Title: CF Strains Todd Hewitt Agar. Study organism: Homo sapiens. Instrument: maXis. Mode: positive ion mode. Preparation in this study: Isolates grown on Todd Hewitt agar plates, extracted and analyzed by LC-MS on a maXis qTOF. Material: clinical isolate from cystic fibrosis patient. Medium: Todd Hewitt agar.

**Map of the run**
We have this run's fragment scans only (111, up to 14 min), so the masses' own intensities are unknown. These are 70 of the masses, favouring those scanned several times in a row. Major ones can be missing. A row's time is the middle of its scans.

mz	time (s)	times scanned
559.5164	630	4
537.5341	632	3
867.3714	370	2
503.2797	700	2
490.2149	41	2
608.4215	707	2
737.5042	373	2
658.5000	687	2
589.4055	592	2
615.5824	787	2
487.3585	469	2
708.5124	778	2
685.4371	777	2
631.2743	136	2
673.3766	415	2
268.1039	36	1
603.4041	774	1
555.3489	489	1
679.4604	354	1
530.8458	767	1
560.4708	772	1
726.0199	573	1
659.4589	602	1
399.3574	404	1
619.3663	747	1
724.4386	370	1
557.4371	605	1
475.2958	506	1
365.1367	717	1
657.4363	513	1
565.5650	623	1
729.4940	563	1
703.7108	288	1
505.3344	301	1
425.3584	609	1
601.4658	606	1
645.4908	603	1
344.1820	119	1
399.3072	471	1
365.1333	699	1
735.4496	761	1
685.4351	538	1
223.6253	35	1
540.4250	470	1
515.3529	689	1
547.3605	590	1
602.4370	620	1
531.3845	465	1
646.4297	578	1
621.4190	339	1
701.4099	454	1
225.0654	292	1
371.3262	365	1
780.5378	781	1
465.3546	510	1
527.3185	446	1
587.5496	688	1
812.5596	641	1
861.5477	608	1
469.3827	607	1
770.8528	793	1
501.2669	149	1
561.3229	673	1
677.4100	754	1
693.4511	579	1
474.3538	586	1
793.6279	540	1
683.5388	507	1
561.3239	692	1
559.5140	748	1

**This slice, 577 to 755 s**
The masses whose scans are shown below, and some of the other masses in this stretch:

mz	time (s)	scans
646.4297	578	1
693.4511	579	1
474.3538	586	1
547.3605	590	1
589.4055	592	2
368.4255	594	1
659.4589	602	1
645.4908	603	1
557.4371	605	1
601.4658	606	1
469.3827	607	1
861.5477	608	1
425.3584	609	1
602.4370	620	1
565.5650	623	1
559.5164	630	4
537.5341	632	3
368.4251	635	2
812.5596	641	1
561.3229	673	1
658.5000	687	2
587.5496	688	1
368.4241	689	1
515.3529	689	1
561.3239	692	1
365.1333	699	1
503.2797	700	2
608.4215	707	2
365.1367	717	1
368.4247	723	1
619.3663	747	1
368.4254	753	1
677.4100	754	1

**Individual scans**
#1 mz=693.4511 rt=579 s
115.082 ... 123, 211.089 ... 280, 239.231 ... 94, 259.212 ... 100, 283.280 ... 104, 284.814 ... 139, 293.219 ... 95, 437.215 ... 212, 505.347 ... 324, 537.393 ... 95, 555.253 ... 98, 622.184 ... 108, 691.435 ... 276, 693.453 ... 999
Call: Unknown.

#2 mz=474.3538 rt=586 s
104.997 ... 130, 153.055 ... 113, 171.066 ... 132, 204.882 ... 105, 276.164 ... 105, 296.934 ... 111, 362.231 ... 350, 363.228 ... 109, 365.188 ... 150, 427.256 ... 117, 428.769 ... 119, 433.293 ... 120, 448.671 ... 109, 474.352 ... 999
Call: Ion formula probably C29H48NO4+. A better scan would help confirm this.

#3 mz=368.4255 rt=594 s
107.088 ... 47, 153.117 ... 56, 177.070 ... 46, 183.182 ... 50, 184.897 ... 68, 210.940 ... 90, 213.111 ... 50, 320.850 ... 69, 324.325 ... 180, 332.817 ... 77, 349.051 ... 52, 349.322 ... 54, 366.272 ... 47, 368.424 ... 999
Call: Ion formula probably C25H54N+. A better scan would help confirm this.

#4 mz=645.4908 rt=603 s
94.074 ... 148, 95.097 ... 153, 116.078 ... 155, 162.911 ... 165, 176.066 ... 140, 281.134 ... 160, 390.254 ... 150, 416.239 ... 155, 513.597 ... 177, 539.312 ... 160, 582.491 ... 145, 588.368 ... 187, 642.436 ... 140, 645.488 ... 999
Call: Ion formula probably C34H70NaO9+. Another ion of the same compound would help confirm this. Much of the strong signal is not assigned to this ion.

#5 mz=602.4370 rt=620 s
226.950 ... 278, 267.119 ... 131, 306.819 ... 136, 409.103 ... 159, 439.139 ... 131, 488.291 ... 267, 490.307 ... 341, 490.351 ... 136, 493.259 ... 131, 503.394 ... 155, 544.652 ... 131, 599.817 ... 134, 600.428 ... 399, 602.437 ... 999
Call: Ion formula probably C34H61NNaO6+. A better scan would help confirm this. Much of the strong signal is not assigned to this ion.

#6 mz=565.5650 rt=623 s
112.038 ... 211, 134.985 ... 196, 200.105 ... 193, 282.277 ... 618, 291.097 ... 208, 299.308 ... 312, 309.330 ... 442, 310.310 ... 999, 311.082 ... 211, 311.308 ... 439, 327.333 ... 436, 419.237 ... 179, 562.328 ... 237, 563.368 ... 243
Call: Ion formula probably C36H73N2O2+. Much of the strong signal is not assigned to this ion.

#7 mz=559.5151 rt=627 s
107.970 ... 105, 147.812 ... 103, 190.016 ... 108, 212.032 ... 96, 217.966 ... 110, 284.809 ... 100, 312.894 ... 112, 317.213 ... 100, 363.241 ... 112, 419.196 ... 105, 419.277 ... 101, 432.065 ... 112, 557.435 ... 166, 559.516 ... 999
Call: Ion formula probably C34H68N2NaO2+. Another ion of the same compound would help confirm this.

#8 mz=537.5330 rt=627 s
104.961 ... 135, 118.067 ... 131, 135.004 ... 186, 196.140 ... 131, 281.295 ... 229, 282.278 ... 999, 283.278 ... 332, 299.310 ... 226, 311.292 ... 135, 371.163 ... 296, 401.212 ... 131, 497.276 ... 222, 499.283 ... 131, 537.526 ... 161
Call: Ion formula probably C34H69N2O2+. A better scan would help confirm this. Much of the strong signal is not assigned to this ion.

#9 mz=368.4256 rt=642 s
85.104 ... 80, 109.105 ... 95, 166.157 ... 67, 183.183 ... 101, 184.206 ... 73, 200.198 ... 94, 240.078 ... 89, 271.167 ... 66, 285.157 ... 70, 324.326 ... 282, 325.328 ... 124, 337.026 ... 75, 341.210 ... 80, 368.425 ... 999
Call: Ion formula probably C25H54N+.

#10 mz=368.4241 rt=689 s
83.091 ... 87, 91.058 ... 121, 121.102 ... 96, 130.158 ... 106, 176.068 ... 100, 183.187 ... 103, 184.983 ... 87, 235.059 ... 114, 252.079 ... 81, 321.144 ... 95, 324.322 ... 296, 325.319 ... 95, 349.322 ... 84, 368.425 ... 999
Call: Ion formula probably C25H54N+.

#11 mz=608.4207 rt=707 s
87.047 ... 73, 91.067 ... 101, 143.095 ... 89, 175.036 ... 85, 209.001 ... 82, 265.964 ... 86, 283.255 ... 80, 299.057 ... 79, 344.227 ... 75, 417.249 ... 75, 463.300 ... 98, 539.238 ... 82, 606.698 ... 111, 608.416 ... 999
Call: Ion formula probably C38H55N3NaO2+. Another ion of the same compound would help confirm this.

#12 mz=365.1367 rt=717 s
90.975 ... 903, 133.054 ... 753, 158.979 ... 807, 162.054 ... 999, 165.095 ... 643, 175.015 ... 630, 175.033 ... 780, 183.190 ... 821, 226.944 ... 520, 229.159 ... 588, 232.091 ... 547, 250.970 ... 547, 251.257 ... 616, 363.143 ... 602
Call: Ion formula probably C20H22NaO5+. A better scan would help confirm this. Much of the strong signal is not assigned to this ion.

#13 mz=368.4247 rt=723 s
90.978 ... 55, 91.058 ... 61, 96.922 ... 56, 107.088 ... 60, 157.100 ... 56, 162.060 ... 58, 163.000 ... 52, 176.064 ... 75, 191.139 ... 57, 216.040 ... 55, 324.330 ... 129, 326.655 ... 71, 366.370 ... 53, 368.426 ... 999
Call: Ion formula probably C25H54N+.

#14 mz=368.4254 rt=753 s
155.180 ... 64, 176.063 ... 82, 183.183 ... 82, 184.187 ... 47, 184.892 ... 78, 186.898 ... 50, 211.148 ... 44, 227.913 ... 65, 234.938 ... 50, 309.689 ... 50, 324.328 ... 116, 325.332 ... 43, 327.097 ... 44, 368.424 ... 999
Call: Ion formula probably C25H54N+. A better scan would help confirm this.

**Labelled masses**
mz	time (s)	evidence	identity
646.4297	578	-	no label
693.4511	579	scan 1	no label
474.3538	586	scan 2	tentatively C29H48NO4+
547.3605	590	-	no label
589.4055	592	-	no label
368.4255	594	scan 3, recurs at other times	tentatively C25H54N+ (perhaps background, or a peak's tail)
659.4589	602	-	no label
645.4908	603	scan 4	tentatively C34H70NaO9+ (the spectrum may be mixed)
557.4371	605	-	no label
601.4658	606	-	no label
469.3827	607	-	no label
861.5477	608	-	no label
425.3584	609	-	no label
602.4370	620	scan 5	tentatively C34H61NNaO6+ (the spectrum may be mixed)
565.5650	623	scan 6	tentatively C36H73N2O2+ (the spectrum may be mixed)
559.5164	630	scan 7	tentatively C34H68N2NaO2+
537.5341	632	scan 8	tentatively C34H69N2O2+ (the spectrum may be mixed)
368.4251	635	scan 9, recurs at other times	tentatively C25H54N+ (perhaps background, or a peak's tail)
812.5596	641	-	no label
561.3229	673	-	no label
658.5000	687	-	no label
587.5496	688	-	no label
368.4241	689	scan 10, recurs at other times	tentatively C25H54N+ (perhaps background, or a peak's tail)
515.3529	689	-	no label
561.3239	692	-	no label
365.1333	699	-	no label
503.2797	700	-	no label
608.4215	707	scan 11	tentatively C38H55N3NaO2+
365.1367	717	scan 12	tentatively C20H22NaO5+ (the spectrum may be mixed)
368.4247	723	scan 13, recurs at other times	tentatively C25H54N+ (perhaps background, or a peak's tail)
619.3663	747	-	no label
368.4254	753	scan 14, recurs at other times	tentatively C25H54N+ (perhaps background, or a peak's tail)
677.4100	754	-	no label